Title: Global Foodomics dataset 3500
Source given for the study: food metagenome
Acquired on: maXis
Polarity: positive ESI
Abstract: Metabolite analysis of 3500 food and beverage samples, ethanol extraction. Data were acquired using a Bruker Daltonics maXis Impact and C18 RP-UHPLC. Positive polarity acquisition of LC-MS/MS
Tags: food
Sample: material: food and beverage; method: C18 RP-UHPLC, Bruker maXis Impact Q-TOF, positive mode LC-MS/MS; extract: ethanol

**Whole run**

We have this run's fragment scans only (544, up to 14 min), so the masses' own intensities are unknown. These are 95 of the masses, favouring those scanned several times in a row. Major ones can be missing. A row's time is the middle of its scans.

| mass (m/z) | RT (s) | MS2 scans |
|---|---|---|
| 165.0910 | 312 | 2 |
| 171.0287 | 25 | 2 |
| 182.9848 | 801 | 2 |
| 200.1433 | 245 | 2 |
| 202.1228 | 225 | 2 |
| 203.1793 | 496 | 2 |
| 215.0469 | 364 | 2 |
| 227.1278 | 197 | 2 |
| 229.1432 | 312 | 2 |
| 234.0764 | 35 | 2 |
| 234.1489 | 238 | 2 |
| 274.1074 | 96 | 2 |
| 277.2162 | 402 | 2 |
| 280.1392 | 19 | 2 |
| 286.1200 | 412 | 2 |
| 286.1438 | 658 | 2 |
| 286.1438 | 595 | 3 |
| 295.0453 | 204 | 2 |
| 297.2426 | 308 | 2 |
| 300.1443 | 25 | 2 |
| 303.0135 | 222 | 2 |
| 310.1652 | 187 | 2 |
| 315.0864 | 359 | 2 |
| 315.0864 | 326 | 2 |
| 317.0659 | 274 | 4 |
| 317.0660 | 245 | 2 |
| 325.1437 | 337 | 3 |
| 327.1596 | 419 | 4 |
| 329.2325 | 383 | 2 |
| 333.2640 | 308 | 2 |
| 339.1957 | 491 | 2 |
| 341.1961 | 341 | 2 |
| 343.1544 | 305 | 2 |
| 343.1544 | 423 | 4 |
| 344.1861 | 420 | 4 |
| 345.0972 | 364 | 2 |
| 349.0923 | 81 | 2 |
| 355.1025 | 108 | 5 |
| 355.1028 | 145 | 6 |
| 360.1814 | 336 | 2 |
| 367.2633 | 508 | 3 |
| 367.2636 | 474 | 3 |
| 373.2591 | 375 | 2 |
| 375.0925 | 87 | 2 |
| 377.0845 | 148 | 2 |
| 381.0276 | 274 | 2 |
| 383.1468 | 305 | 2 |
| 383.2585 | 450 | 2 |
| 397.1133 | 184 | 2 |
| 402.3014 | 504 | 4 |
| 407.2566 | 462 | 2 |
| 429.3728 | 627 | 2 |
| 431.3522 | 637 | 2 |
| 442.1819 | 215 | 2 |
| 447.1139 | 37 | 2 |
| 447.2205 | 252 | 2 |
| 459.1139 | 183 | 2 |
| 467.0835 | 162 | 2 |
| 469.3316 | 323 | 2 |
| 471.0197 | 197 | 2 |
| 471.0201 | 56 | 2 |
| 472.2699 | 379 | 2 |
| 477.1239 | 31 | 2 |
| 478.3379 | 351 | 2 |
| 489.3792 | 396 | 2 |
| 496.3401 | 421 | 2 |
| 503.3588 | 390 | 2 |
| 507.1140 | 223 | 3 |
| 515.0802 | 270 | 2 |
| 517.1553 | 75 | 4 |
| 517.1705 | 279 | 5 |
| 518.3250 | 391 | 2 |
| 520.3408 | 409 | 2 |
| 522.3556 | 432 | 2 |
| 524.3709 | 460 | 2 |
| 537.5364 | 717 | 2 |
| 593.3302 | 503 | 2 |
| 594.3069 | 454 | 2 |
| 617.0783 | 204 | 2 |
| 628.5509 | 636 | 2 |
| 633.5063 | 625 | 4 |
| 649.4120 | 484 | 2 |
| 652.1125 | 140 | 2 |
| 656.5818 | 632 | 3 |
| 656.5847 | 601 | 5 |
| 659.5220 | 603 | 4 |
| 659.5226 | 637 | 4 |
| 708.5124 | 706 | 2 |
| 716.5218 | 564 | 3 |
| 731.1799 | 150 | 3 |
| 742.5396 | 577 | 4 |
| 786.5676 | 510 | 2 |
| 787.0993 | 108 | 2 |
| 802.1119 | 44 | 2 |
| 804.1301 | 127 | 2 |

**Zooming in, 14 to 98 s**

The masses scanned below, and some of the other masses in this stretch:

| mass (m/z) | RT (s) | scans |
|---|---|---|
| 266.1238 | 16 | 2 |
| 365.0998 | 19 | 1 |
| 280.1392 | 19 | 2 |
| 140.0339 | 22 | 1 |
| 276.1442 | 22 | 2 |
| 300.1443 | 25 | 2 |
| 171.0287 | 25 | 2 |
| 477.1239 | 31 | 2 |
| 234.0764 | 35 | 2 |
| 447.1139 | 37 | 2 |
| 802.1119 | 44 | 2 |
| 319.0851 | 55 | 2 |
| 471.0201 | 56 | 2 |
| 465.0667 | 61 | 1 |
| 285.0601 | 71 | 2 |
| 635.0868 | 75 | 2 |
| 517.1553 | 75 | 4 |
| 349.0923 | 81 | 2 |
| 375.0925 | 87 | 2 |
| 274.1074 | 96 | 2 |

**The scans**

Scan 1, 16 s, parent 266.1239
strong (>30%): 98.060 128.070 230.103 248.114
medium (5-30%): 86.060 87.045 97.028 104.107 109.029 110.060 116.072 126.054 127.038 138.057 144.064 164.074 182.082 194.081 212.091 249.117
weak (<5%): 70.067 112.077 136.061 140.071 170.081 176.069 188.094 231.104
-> C10H20NO7+; most likely C10H19NO7 as [M+H]+. No structure assigned. Class: Carboxylic acids and derivatives.
Annotated peaks: 248.114: C10H18NO6+ | 230.103: C10H16NO5+ | 212.091: C10H14NO4+ | 194.081: C10H12NO3+ | 182.082: C9H12NO3+ | 170.081: C8H12NO3+ | 140.071: C7H10NO2+ | 128.070: C6H10NO2+ | 127.038: C6H7O3+ | 110.060: C6H8NO+ | 109.029: C6H5O2+ | 104.107: C5H14NO+ | 98.060: C5H8NO+ | 97.028: C5H5O2+ | 87.045: C4H7O2+ | 86.060: C4H8NO+
Possible structures for C10H19NO7 [M+H]+ (probability): 1-[(3-carboxypropyl)amino]-1-deoxy-fructofuranose, O=C(O)CCCNCC1(O)OC(CO)C(O)C1O 0.30 | O=C(O)CCCNCC1(O)OCC(O)C(O)C1O 0.09 | O=C(O)CCCNC1C(O)OC(CO)C(O)C1O 0.06 | O=C(O)CCCNCC(=O)C(O)C(O)C(O)CO 0.04 | O=C(O)CCCNCC1OC(O)(CO)C(O)C1O 0.03 | none of these 0.48

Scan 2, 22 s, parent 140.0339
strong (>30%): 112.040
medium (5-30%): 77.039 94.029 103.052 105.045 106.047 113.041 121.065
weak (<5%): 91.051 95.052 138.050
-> C6H6NO3+; most likely C6H5NO3 as [M+H]+. No structure assigned. Class: Pyridines and derivatives. This scan alone may not settle the call.
Annotated peaks: 112.040: C5H6NO2+ | 94.029: C5H4NO+

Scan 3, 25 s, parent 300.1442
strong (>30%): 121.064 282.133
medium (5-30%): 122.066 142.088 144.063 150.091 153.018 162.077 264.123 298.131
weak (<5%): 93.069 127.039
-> C14H22NO6+; most likely C14H21NO6 as [M+H]+. No structure assigned.
Annotated peaks: 282.133: C14H20NO5+ | 264.123: C14H18NO4+ | 162.077: C6H12NO4+ | 153.018: C7H5O4+ | 150.091: C9H12NO+ | 127.039: C6H7O3+ | 121.064: C8H9O+ | 93.069: C7H9+
Possible structures for C14H21NO6 [M+H]+ (probability): Oc1ccc(CCNCC2(O)OCC(O)C(O)C2O)cc1 (in silico) 0.06 | OCC1OC(O)(CNCCc2ccc(O)cc2)C(O)C1O (in silico) 0.05 | none of these 0.89

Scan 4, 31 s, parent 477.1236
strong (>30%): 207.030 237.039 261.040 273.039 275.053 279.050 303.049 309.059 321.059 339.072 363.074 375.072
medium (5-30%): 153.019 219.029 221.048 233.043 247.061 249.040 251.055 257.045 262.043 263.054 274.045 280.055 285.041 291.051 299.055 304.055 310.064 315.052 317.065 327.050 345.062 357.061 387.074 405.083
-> C19H25O14+; most likely C19H24O14 as [M+H]+. No structure assigned.
Annotated peaks: 405.083: C19H17O10+ | 375.072: C18H15O9+ | 357.061: C18H13O8+ | 345.062: C17H13O8+ | 339.072: C15H15O9+ | 327.050: C17H11O7+ | 317.065: C16H13O7+ | 309.059: C14H13O8+ | 299.055: C16H11O6+ | 279.050: C13H11O7+ | 261.040: C13H9O6+ | 257.045: C14H9O5+ | 251.055: C12H11O6+ | 249.040: C12H9O6+ | 247.061: C13H11O5+ | 237.039: C11H9O6+ | 233.043: C12H9O5+ | 219.029: C11H7O5+ | 153.019: C7H5O4+

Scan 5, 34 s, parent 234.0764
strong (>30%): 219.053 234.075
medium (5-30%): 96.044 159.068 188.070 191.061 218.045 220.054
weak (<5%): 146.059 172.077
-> Tentative composition C12H12NO4+.
Annotated peaks: 234.075: C12H12NO4+ precursor | 219.053: C11H9NO4+• | 218.045: C11H8NO4+ | 188.070: C11H10NO2+ | 146.059: C9H8NO+ | 96.044: C5H6NO+
Possible structures for C12H11NO4 [M+H]+ (probability): Casimiroin, COc1cc(=O)n(C)c2c3c(ccc12)OCO3 0.23 | none of these 0.77

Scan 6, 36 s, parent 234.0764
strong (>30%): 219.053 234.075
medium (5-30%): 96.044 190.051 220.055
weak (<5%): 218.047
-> Tentative composition C12H12NO4+.
Annotated peaks: 234.075: C12H12NO4+ precursor | 219.053: C11H9NO4+• | 96.044: C5H6NO+
Possible structures for C12H11NO4 [M+H]+ (probability): Casimiroin, COc1cc(=O)n(C)c2c3c(ccc12)OCO3 0.23 | none of these 0.77

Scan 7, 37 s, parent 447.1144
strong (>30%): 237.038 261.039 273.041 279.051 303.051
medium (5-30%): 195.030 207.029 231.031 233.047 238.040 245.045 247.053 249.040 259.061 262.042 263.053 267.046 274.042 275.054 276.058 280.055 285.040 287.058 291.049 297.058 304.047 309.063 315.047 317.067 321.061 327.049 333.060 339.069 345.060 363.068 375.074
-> Formula candidates: C19H19N4O9+ 0.34. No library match.

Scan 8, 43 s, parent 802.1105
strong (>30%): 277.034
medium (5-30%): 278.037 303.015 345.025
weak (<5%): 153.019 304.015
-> Composition C34H28NO22+; not identified further. Class: Tannins.
Annotated peaks: 345.025: C16H9O9+ | 304.015: C6H10NO13+ | 277.034: C13H9O7+

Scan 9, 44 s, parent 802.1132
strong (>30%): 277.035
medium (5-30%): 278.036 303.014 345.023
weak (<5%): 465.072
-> Tentatively Pedunculagin, O=C1OCC2OC(O)C3OC(=O)c4cc(O)c(O)c(O)c4-c4c(cc(O)c(O)c4O)C(=O)OC3C2OC(=O)c2cc(O)c(O)c(O)c2-c2c1cc(O)c(O)c2O or a related isomer (C34H24O22, [M+NH4]+). Class: Tannins.
Annotated peaks: 345.023: C16H9O9+ | 277.035: C13H9O7+
Possible structures for C34H24O22 [M+NH4]+ (probability): Pedunculagin, O=C1OCC2OC(O)C3OC(=O)c4cc(O)c(O)c(O)c4-c4c(cc(O)c(O)c4O)C(=O)OC3C2OC(=O)c2cc(O)c(O)c(O)c2-c2c1cc(O)c(O)c2O 0.38 | O=C1OCC2OC(O)C3OC(=O)c4cc(O)c(O)c(O)c4-c4c(cc(O)c(O)c4O)C(=O)OC2C3OC(=O)c2cc(O)c(O)c(O)c2-c2c1cc(O)c(O)c2O 0.05 | O=C1OCC2OC3OC(=O)c4cc(O)c(O)c(O)c4-c4c(cc(O)c(O)c4O)C(=O)OC(C3O)C2OC(=O)c2cc(O)c(O)c(O)c2-c2c1cc(O)c(O)c2O 0.05 | none of these 0.52

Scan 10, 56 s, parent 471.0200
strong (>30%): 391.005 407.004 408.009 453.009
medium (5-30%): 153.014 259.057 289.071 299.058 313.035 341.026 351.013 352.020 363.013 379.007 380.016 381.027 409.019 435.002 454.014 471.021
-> C21H11O13+; most likely C21H10O13 as [M+H]+. No structure assigned. Class: Tannins.
Possible structures for C21H10O13 [M+H]+ (probability): Flavogallonic acid, O=C(O)c1cc(O)c(O)c(O)c1-c1c(O)c(O)c2oc(=O)c3cc(O)c(O)c4oc(=O)c1c2c43 0.48 | O=C(O)c1c(O)c(O)c(O)c(O)c1-c1cc2c(=O)oc3c(O)c(O)cc4c(=O)oc(c1O)c2c34 (in silico) 0.03 | none of these 0.49

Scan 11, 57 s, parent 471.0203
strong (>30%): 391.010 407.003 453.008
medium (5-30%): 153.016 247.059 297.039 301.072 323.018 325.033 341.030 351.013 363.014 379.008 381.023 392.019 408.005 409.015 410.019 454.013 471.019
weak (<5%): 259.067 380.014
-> C21H11O13+; most likely C21H10O13 as [M+H]+. No structure assigned. Class: Tannins.
Annotated peaks: 471.019: C21H11O13+ precursor | 341.030: C17H9O8+ | 325.033: C17H9O7+
Possible structures for C21H10O13 [M+H]+ (probability): Flavogallonic acid, O=C(O)c1cc(O)c(O)c(O)c1-c1c(O)c(O)c2oc(=O)c3cc(O)c(O)c4oc(=O)c1c2c43 0.48 | O=C(O)c1c(O)c(O)c(O)c(O)c1-c1cc2c(=O)oc3c(O)c(O)cc4c(=O)oc(c1O)c2c34 (in silico) 0.03 | none of these 0.49

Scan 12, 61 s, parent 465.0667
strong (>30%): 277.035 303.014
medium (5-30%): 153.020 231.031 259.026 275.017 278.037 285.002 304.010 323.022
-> Tentative composition C20H17O13+. This scan alone may not settle the call.
Annotated peaks: 277.035: C13H9O7+

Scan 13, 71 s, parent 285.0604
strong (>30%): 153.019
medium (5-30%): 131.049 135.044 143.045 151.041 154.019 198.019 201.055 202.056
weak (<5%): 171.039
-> Precursor loses C5H8O4 to 153.019. Small ions: 143.045 C5H7N2O3+. Formula: undetermined. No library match.

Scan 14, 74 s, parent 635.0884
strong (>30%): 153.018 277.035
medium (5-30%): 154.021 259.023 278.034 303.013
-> C27H23O18+; most likely C27H22O18 as [M+H]+. No structure assigned. Class: Tannins.
Annotated peaks: 277.035: C13H9O7+ | 259.023: C13H7O6+ | 153.018: C7H5O4+

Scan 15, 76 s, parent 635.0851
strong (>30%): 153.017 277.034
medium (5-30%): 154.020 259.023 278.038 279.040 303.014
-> C27H23O18+; most likely C27H22O18 as [M+H]+. No structure assigned. Class: Tannins.
Annotated peaks: 277.034: C13H9O7+ | 259.023: C13H7O6+ | 153.017: C7H5O4+

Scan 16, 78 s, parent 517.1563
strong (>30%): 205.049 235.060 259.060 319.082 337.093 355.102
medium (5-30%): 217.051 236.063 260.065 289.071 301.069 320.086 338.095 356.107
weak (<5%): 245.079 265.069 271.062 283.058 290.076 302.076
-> C22H29O14+; most likely C22H28O14 as [M+H]+. No structure assigned.
Annotated peaks: 355.102: C16H19O9+ | 319.082: C16H15O7+ | 289.071: C15H13O6+ | 259.060: C14H11O5+ | 235.060: C12H11O5+ | 205.049: C11H9O4+

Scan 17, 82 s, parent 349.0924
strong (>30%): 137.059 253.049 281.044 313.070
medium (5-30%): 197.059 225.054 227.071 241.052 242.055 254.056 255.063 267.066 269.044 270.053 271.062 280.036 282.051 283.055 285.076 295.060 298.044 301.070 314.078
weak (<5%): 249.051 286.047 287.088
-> C17H17O8+; most likely C17H16O8 as [M+H]+. No structure assigned.
Annotated peaks: 313.070: C17H13O6+ | 301.070: C16H13O6+ | 295.060: C17H11O5+ | 285.076: C16H13O5+ | 282.051: C16H10O5+• | 281.044: C16H9O5+ | 270.053: C15H10O5+• | 269.044: C15H9O5+ | 267.066: C16H11O4+ | 253.049: C15H9O4+ | 227.071: C14H11O3+ | 225.054: C14H9O3+ | 197.059: C13H9O2+ | 137.059: C8H9O2+

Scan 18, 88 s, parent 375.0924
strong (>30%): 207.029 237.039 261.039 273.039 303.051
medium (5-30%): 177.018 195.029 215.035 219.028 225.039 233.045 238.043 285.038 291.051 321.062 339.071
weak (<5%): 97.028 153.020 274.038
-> C15H19O11+; most likely C15H18O11 as [M+H]+. No structure assigned.
Annotated peaks: 339.071: C15H15O9+ | 303.051: C15H11O7+ | 273.039: C14H9O6+ | 261.039: C13H9O6+ | 237.039: C11H9O6+ | 233.045: C12H9O5+ | 225.039: C10H9O6+ | 215.035: C12H7O4+ | 207.029: C10H7O5+ | 195.029: C9H7O5+ | 177.018: C9H5O4+ | 97.028: C5H5O2+

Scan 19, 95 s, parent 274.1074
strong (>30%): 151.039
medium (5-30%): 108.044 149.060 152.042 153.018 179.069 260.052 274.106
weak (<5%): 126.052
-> Tentative composition C15H16NO4+.
Annotated peaks: 274.106: C15H16NO4+ precursor | 179.069: C10H11O3+ | 153.018: C7H5O4+ | 151.039: C8H7O3+ | 149.060: C9H9O2+ | 108.044: C6H6NO+

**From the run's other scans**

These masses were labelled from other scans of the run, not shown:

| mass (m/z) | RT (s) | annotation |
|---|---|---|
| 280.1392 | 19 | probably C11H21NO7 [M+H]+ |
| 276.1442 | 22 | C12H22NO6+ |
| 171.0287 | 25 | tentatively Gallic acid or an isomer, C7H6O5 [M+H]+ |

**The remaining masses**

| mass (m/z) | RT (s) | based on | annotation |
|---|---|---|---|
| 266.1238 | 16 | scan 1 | probably C10H19NO7 [M+H]+ |
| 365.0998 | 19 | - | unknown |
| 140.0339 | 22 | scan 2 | probably C6H5NO3 [M+H]+ |
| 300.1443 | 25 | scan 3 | probably C14H21NO6 [M+H]+ |
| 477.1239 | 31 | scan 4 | probably C19H24O14 [M+H]+ |
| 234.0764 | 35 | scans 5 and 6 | tentatively C12H12NO4+ |
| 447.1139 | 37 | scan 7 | unknown |
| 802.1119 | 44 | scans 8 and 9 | tentatively Pedunculagin or an isomer, C34H24O22 [M+NH4]+ |
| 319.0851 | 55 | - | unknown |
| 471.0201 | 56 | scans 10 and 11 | probably C21H10O13 [M+H]+ |
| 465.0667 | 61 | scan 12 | tentatively C20H17O13+ |
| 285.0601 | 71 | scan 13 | unknown |
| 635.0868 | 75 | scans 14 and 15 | probably C27H22O18 [M+H]+ |
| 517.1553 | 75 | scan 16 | probably C22H28O14 [M+H]+ |
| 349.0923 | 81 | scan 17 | probably C17H16O8 [M+H]+ |
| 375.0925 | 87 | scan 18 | probably C15H18O11 [M+H]+ |
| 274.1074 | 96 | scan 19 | tentatively C15H16NO4+ |